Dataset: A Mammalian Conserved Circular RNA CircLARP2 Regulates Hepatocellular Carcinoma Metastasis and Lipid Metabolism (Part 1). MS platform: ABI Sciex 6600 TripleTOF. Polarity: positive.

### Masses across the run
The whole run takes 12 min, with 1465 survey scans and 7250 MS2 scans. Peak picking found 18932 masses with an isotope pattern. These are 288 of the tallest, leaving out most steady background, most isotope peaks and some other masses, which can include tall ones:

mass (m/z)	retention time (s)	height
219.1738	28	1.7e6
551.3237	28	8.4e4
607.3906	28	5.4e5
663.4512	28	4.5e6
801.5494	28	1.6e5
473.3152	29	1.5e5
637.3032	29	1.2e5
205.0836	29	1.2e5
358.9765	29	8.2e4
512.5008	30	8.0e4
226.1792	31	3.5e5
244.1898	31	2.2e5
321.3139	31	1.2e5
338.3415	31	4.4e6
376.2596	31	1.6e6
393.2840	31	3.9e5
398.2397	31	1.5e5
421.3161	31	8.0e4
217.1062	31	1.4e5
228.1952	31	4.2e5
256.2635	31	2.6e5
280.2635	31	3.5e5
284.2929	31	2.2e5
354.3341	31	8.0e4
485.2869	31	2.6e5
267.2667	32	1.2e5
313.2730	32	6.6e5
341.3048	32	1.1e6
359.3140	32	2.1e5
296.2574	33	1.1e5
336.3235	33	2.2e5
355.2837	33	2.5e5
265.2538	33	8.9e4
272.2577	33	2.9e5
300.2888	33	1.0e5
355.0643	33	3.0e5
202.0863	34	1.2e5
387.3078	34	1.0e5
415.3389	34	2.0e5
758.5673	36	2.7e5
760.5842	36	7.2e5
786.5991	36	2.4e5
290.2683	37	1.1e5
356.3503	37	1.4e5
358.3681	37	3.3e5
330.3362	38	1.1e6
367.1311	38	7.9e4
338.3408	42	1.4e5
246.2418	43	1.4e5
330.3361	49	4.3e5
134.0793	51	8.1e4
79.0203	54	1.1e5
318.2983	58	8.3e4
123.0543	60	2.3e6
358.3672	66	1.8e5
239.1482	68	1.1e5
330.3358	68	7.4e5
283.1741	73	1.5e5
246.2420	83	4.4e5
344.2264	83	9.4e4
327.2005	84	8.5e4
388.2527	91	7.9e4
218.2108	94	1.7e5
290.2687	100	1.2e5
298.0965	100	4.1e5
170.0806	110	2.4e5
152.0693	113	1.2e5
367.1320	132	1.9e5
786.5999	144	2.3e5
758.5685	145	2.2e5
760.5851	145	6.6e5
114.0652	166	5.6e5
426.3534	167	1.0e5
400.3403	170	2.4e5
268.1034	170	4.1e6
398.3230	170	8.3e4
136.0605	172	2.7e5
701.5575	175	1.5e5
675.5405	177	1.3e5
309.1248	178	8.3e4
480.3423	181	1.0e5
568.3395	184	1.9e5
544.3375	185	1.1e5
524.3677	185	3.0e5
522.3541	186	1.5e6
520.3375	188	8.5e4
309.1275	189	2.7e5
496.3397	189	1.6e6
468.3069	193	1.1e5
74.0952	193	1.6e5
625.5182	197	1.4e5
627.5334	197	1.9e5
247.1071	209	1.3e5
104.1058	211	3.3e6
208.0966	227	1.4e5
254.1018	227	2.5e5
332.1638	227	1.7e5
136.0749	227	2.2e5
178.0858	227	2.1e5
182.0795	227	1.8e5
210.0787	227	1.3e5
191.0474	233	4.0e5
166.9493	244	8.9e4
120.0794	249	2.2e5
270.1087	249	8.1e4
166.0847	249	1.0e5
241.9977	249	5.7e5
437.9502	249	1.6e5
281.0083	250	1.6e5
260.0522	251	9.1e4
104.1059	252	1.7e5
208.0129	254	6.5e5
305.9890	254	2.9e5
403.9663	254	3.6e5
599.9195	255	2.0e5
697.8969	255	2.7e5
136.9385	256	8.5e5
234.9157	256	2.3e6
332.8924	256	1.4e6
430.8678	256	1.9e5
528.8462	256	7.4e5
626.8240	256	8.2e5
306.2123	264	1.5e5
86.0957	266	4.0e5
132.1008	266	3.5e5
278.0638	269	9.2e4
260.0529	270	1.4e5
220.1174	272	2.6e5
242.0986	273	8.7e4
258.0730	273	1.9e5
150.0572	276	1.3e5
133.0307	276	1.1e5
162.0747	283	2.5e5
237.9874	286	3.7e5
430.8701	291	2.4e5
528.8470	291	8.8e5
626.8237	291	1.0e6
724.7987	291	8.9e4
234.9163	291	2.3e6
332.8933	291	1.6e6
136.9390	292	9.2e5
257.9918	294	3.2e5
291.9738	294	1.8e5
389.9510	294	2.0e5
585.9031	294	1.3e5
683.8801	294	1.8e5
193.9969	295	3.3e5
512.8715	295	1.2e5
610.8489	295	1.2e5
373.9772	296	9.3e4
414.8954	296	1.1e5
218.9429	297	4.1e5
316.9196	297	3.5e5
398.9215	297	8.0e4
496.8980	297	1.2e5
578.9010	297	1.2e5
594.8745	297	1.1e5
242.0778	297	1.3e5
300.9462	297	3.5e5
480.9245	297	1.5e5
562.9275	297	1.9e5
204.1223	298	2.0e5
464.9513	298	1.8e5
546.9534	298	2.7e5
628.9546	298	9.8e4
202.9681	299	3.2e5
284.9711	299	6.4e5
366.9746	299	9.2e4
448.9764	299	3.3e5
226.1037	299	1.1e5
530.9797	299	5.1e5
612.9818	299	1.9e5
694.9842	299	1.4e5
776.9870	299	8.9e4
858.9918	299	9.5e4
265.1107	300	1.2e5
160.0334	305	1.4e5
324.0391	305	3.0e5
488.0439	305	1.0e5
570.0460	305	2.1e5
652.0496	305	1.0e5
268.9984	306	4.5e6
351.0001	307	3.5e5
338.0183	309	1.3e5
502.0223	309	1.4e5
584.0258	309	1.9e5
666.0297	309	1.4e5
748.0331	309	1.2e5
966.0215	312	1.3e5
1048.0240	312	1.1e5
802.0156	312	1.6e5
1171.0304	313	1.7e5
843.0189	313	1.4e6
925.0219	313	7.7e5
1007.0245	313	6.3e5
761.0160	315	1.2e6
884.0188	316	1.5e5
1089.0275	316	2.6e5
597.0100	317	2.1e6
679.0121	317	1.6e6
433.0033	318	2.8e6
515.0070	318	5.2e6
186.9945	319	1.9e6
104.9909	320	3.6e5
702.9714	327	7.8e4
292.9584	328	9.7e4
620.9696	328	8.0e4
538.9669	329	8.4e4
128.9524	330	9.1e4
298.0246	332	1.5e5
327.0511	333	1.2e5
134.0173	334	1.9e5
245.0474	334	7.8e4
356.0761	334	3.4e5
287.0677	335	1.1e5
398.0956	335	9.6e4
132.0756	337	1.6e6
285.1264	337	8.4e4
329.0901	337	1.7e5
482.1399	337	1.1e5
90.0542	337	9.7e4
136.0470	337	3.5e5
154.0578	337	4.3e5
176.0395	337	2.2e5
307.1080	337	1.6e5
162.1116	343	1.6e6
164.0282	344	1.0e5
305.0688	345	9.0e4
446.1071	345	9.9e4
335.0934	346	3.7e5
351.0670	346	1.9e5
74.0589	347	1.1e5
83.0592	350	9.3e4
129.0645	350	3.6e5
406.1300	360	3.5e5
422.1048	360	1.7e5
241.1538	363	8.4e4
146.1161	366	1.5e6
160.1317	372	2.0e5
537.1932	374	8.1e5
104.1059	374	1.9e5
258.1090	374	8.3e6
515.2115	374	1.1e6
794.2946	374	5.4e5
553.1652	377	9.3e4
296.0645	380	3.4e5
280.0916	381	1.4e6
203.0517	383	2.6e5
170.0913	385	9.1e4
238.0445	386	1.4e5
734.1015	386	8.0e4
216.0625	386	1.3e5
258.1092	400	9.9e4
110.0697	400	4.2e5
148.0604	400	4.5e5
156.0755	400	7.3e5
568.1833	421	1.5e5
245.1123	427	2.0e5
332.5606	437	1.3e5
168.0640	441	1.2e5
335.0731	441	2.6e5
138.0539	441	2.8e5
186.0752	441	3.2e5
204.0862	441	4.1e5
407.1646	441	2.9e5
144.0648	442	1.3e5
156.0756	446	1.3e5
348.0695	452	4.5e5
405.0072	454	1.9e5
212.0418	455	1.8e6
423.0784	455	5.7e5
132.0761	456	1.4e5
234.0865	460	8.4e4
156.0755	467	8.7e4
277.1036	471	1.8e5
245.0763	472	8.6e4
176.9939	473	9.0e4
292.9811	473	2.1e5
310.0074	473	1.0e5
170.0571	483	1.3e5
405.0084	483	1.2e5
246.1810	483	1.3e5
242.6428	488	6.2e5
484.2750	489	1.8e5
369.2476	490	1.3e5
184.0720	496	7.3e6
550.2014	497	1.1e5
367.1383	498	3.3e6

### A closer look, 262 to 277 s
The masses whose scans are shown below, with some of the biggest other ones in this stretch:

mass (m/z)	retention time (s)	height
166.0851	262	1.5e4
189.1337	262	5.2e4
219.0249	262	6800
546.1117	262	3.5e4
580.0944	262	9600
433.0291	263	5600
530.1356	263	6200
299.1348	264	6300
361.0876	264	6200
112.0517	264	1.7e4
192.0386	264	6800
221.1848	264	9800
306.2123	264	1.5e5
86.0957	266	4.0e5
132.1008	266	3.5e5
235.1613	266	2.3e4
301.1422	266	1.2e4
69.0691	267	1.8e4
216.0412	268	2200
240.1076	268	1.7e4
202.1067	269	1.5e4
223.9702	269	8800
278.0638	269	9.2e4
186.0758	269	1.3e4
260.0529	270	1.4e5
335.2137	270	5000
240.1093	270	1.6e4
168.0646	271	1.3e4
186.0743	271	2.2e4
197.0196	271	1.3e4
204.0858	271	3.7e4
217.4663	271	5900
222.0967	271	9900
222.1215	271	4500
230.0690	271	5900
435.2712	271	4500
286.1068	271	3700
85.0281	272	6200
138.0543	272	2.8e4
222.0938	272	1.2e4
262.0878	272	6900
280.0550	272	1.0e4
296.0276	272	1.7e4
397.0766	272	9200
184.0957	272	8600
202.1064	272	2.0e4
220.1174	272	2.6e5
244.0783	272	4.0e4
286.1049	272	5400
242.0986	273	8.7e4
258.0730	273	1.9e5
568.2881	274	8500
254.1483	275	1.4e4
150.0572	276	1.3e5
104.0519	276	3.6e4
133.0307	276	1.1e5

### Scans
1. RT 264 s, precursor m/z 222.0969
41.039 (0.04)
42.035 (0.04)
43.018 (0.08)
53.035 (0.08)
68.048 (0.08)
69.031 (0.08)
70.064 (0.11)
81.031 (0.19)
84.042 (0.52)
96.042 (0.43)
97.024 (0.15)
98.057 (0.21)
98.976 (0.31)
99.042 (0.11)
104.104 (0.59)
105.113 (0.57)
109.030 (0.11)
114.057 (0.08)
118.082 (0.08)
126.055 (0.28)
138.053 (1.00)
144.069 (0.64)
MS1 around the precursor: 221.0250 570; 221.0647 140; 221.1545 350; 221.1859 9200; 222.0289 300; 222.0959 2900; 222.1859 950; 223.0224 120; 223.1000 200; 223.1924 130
Tentatively N-acetylglucosamine, CC(=O)NC1C(O)OC(CO)C(O)C1O or a related isomer (C8H15NO6, [M+H]+). Some main peaks are unassigned, so the spectrum may be mixed.

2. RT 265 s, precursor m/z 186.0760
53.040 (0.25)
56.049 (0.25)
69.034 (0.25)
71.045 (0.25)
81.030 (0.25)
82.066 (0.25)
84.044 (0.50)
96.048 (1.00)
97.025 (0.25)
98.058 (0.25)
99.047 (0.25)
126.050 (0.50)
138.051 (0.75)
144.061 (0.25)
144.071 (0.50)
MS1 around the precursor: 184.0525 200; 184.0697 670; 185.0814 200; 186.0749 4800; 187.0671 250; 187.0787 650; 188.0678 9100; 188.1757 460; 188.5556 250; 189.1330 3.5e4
Ion formula C8H12NO4+; adduct and structure open. This scan alone may not settle the call. Some main peaks are unassigned, so the spectrum may be mixed.

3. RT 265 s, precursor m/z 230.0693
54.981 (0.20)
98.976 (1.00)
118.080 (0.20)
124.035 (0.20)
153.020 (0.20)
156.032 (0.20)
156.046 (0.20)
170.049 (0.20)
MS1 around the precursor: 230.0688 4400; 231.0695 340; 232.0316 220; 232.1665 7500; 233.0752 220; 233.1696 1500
Neutral losses: C2H4O2 to 170.049. Candidate ion formulas, none certain: C6H16NO6S+ 0.35. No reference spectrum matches.

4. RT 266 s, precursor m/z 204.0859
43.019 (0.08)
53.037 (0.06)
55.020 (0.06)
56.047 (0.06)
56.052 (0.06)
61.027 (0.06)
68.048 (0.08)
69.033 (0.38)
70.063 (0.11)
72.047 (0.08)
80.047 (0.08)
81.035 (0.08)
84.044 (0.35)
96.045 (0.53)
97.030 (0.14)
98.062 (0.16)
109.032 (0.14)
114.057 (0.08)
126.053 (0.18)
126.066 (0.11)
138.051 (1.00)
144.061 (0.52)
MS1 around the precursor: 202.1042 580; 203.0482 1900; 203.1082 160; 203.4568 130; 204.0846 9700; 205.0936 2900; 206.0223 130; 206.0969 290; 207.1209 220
Ion formula C8H14NO5+; adduct and structure open. Another ion of the same compound would help confirm this. Estimated probability 0.98.
Assigned peaks:
53.037 C4H5+
69.033 C4H5O+
84.044 C4H6NO+
96.045 C5H6NO+
97.030 C5H5O2+

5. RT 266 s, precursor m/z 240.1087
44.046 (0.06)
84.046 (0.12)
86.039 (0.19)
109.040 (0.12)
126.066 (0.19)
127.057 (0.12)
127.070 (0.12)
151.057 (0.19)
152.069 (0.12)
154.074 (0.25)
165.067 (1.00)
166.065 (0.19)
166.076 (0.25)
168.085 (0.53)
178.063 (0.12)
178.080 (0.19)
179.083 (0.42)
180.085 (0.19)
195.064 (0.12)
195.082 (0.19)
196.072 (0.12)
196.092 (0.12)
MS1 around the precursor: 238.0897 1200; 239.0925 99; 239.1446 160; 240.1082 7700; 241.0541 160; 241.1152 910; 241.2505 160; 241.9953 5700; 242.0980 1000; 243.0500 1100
Best ion formula, uncertain: C9H14N5O3+.

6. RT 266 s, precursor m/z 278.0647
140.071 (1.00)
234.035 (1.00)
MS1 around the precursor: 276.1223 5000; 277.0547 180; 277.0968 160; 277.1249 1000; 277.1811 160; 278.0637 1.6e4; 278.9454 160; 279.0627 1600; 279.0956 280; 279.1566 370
[M+K]+ of C9H13N5O3; probably Dihydrobiopterin, CC(O)C(O)C1=Nc2c([nH]c(N)nc2=O)NC1 or a near isomer. Another ion of the same compound would help confirm this. Estimated probability 0.76.
Assigned peaks:
140.071 C7H10NO2+

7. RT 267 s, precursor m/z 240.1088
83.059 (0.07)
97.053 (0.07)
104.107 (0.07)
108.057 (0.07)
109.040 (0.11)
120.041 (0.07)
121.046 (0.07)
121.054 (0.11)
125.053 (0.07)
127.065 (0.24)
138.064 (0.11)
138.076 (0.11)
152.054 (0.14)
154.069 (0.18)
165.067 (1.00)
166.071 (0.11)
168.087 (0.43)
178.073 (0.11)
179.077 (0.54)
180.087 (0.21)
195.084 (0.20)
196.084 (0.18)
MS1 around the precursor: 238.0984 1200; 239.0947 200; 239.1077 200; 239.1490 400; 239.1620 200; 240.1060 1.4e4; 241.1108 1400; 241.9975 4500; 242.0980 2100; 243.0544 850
Appears at about the same time as scan 6, and the two masses fit one molecule, C9H13N5O3, as [M+K]+ there and [M+H]+ here. So this ion is probably C9H14N5O3+.

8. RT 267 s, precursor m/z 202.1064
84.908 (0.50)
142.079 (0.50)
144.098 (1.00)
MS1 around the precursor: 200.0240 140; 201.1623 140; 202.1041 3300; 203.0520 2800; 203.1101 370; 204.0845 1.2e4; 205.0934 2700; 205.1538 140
Ion formula C9H16NO4+; adduct and structure open. This scan alone may not settle the call. Some main peaks are unassigned, so the spectrum may be mixed.

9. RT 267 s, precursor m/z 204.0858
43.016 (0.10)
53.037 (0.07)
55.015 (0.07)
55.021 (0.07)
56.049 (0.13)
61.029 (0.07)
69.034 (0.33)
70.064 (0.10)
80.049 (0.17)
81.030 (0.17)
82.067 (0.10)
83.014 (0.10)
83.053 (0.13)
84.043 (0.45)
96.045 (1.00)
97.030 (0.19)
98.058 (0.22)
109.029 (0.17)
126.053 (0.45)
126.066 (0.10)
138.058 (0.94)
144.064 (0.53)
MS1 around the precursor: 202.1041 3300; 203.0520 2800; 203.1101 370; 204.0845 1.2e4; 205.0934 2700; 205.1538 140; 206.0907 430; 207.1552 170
Ion formula C8H14NO5+; adduct and structure open. Another ion of the same compound would help confirm this. Estimated probability 0.98.
Assigned peaks:
53.037 C4H5+
56.049 C3H6N+
61.029 C2H5O2+
69.034 C4H5O+
70.064 C4H8N+
80.049 C5H6N+
84.043 C4H6NO+
96.045 C5H6NO+
97.030 C5H5O2+
109.029 C6H5O2+
144.064 C6H10NO3+

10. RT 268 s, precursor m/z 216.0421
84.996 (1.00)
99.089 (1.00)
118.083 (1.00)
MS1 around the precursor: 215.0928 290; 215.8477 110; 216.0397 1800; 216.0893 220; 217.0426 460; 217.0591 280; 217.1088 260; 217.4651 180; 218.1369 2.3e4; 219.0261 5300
Best ion formula, uncertain: C10H11KNO2+. Another ion of the same compound would help confirm this. Some main peaks are unassigned, so the spectrum may be mixed.

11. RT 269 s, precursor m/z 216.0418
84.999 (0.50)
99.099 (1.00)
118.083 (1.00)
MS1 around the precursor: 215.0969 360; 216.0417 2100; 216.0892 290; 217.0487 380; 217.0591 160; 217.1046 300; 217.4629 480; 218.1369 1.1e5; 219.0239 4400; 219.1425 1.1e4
Best ion formula, uncertain: C10H11KNO2+. Another ion of the same compound would help confirm this. Some main peaks are unassigned, so the spectrum may be mixed.

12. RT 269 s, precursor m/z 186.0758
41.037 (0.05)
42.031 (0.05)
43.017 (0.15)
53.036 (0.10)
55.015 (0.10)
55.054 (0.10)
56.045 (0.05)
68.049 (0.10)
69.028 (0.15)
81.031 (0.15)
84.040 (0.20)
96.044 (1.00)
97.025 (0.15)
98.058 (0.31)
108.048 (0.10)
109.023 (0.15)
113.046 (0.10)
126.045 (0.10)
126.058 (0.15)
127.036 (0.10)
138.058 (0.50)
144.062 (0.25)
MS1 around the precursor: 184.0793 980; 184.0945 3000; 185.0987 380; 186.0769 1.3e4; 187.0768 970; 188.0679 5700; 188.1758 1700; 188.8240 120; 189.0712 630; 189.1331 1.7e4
Ion formula C8H12NO4+; adduct and structure open. Another ion of the same compound would help confirm this.

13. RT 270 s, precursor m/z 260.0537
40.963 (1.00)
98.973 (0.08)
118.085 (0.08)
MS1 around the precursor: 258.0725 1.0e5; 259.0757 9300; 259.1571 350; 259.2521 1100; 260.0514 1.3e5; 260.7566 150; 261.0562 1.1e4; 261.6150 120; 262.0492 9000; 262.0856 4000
Elutes with scan 1, and the two masses fit one molecule, C8H15NO6, as [M+H]+ there and [M+K]+ here. The ion is then C8H15KNO6+.

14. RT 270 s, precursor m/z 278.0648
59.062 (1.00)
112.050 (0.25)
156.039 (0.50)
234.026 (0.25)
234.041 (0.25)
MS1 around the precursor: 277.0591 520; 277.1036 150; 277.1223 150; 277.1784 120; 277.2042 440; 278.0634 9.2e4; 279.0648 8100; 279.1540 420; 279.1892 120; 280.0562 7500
Best ion formula, uncertain: C9H13KN5O3+. Another ion of the same compound would help confirm this.

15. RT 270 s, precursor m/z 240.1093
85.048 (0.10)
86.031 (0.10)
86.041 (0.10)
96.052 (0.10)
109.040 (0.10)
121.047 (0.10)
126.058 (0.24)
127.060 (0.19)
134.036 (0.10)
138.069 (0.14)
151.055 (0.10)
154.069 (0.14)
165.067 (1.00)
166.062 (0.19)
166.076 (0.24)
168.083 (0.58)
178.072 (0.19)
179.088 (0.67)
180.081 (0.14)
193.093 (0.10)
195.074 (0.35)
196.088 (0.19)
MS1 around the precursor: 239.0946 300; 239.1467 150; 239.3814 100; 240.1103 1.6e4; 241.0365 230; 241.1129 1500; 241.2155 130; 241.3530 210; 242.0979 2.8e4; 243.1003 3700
[M+H]+ of C9H13N5O3; best candidate, uncertain: Dihydrobiopterin, CC(O)C(O)C1=Nc2c([nH]c(N)nc2=O)NC1. Some main peaks are unassigned, so the spectrum may be mixed.

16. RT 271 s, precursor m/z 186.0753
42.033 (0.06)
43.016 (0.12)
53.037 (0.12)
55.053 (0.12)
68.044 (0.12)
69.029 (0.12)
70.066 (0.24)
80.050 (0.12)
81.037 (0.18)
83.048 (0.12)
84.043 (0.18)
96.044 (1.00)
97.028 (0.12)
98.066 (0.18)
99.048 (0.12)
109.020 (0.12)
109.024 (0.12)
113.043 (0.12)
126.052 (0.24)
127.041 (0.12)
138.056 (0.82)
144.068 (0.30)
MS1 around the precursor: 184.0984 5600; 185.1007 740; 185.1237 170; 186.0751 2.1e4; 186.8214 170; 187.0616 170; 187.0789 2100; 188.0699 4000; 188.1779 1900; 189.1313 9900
Ion formula C8H12NO4+; adduct and structure open. Estimated probability 0.97.
Assigned peaks:
42.033 C2H4N+
53.037 C4H5+
55.053 C4H7+
70.066 C4H8N+
80.050 C5H6N+
83.048 C5H7O+
84.043 C4H6NO+
96.044 C5H6NO+
97.028 C5H5O2+
138.056 C7H8NO2+

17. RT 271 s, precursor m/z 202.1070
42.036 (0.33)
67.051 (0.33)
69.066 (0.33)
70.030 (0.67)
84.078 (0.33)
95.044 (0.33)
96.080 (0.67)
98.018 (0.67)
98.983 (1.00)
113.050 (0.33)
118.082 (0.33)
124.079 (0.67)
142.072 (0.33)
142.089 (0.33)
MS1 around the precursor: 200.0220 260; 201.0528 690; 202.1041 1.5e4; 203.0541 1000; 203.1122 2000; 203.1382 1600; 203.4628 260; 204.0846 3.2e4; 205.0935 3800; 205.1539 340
Ion formula C9H16NO4+; adduct and structure open. This scan alone may not settle the call. Some main peaks are unassigned, so the spectrum may be mixed.

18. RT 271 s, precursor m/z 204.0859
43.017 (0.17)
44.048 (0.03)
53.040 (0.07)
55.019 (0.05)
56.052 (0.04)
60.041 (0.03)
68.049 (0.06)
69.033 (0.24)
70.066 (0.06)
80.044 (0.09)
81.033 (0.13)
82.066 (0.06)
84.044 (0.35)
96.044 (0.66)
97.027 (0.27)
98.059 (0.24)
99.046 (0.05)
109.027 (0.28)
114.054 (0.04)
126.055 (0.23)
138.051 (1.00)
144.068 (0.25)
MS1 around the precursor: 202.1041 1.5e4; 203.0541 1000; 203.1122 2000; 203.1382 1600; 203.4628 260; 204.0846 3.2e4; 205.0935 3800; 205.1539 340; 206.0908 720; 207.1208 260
Ion formula C8H14NO5+; adduct and structure open. Another ion of the same compound would help confirm this. Estimated probability 0.95.
Assigned peaks:
43.017 C2H3O+
68.049 C4H6N+
69.033 C4H5O+
70.066 C4H8N+
81.033 C5H5O+
82.066 C5H8N+
84.044 C4H6NO+
96.044 C5H6NO+
97.027 C5H5O2+
98.059 C5H8NO+
109.027 C6H5O2+
114.054 C5H8NO2+
126.055 C6H8NO2+

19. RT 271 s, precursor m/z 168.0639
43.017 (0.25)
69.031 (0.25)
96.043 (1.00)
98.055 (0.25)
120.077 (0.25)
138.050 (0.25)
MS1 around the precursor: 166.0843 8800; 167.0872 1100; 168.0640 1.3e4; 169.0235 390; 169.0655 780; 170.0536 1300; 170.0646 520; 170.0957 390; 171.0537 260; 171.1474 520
Ion formula C8H10NO3+; adduct and structure open. This scan alone may not settle the call. Some main peaks are unassigned, so the spectrum may be mixed.

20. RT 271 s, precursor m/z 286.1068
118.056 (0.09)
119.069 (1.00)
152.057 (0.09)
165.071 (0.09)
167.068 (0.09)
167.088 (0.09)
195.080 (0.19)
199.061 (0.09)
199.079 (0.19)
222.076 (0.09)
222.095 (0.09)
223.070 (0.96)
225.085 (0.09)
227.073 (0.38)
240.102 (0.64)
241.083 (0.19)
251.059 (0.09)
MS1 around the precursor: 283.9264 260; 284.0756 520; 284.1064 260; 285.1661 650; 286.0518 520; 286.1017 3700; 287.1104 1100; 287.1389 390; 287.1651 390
Best ion formula, uncertain: C16H16NO4+. This scan alone may not settle the call.

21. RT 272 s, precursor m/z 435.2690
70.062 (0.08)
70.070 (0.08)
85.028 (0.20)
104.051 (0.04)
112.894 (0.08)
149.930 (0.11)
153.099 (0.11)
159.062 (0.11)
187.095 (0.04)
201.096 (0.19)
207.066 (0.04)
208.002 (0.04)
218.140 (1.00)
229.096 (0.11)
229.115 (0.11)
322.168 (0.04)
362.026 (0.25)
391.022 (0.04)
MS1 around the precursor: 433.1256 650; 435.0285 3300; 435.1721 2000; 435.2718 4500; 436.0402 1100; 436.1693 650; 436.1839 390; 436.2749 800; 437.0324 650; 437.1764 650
Ion formula C20H39N2O8+; adduct and structure open. This scan alone may not settle the call. Estimated probability 0.96. The spectrum may be mixed.
Assigned peaks:
85.028 C4H5O2+
218.140 C10H20NO4+
229.096 C13H13N2O2+

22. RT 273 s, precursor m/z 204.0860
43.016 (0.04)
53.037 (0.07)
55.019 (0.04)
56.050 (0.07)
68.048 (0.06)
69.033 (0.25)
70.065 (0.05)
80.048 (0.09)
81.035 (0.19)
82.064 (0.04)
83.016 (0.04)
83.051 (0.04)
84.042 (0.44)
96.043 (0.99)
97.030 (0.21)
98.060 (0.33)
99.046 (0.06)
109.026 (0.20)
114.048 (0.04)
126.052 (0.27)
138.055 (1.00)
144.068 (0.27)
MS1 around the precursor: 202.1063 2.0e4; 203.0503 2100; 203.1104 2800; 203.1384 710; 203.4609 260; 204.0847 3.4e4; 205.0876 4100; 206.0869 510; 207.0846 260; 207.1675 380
Ion formula C8H14NO5+; adduct and structure open. Another ion of the same compound would help confirm this.

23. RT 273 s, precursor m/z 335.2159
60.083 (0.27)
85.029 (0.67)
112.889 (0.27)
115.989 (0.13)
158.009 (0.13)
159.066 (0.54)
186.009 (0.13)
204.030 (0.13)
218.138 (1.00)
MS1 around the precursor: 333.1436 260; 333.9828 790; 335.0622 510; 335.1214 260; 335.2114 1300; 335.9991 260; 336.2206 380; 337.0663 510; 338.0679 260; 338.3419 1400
Low-mass fragments fit 85.029 C4H5O2+. Candidate ion formulas, none certain: C15H31N2O6+ 0.38. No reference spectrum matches.

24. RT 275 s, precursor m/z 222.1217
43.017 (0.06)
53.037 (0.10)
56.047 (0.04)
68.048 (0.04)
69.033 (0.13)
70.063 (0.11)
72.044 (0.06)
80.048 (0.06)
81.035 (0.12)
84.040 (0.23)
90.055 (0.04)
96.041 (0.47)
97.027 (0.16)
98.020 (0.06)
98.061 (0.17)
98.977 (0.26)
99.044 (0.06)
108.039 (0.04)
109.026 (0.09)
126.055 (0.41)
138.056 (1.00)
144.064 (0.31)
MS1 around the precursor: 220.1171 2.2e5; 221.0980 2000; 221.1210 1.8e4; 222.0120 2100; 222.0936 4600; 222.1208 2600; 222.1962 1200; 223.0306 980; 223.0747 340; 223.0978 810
Low-mass fragments fit 72.044 C3H6NO+, 43.017 C2H3O+. No confident formula. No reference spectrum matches. The spectrum may be mixed.

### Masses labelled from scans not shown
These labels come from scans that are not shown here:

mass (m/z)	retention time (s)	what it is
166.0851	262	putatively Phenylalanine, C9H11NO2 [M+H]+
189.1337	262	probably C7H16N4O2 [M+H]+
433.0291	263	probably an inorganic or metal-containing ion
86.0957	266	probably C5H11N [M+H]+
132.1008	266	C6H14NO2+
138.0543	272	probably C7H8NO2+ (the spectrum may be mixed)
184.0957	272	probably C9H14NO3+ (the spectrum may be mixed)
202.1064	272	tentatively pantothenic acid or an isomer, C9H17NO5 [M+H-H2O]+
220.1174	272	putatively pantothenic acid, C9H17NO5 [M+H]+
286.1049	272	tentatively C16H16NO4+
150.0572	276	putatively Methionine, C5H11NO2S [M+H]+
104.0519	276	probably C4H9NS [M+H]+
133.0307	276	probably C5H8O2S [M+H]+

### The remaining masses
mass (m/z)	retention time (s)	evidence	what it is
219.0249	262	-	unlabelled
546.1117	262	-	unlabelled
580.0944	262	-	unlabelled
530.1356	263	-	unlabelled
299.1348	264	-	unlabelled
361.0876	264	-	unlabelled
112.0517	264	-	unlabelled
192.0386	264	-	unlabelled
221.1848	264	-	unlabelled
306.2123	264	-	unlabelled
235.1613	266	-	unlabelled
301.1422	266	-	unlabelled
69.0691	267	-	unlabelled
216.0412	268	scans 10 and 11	tentatively C10H11KNO2+ (the spectrum may be mixed)
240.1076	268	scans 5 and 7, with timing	probably [M+H]+ of the molecule that gives 278.0638 (likely Dihydrobiopterin or an isomer)
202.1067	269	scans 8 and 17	probably C9H16NO4+ (the spectrum may be mixed)
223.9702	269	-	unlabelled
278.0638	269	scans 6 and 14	likely Dihydrobiopterin or an isomer, C9H13N5O3 [M+K]+
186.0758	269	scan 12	probably C8H12NO4+
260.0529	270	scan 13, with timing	probably [M+K]+ of the molecule that gives 222.0967 (tentatively N-acetylglucosamine or an isomer)
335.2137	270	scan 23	unlabelled
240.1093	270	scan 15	tentatively Dihydrobiopterin, C9H13N5O3 [M+H]+ (the spectrum may be mixed)
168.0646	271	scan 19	probably C8H10NO3+ (the spectrum may be mixed)
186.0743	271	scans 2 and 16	probably C8H12NO4+ (the spectrum may be mixed)
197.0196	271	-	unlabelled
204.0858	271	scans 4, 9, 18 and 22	probably C8H14NO5+
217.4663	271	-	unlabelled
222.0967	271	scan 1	tentatively N-acetylglucosamine or an isomer, C8H15NO6 [M+H]+ (the spectrum may be mixed)
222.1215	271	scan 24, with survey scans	probably an isotope peak of 220.1174
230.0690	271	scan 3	unlabelled
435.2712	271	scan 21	probably C20H39N2O8+ (the spectrum may be mixed)
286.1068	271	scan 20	tentatively C16H16NO4+
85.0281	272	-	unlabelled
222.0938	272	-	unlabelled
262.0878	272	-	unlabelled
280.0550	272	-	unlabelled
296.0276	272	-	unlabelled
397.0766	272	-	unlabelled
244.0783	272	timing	probably [M+Na]+ of the molecule that gives 222.0967 (tentatively N-acetylglucosamine or an isomer)
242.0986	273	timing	probably [M+Na]+ of the molecule that gives 220.1174 (putatively pantothenic acid)
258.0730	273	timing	probably [M+K]+ of the molecule that gives 220.1174 (putatively pantothenic acid)
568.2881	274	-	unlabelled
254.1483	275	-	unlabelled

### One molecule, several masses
- At 269 s, 2 masses probably come from one molecule, likely Dihydrobiopterin or an isomer (C9H13N5O3): 278.0638 [M+K]+ and 240.1076 [M+H]+.
- At 271 s, 3 masses probably come from one molecule, tentatively N-acetylglucosamine or an isomer (C8H15NO6): 222.0967 [M+H]+, 244.0783 [M+Na]+ and 260.0529 [M+K]+.
- At 272 s, 3 masses probably come from one molecule, putatively pantothenic acid (C9H17NO5): 220.1174 [M+H]+, 242.0986 [M+Na]+ and 258.0730 [M+K]+.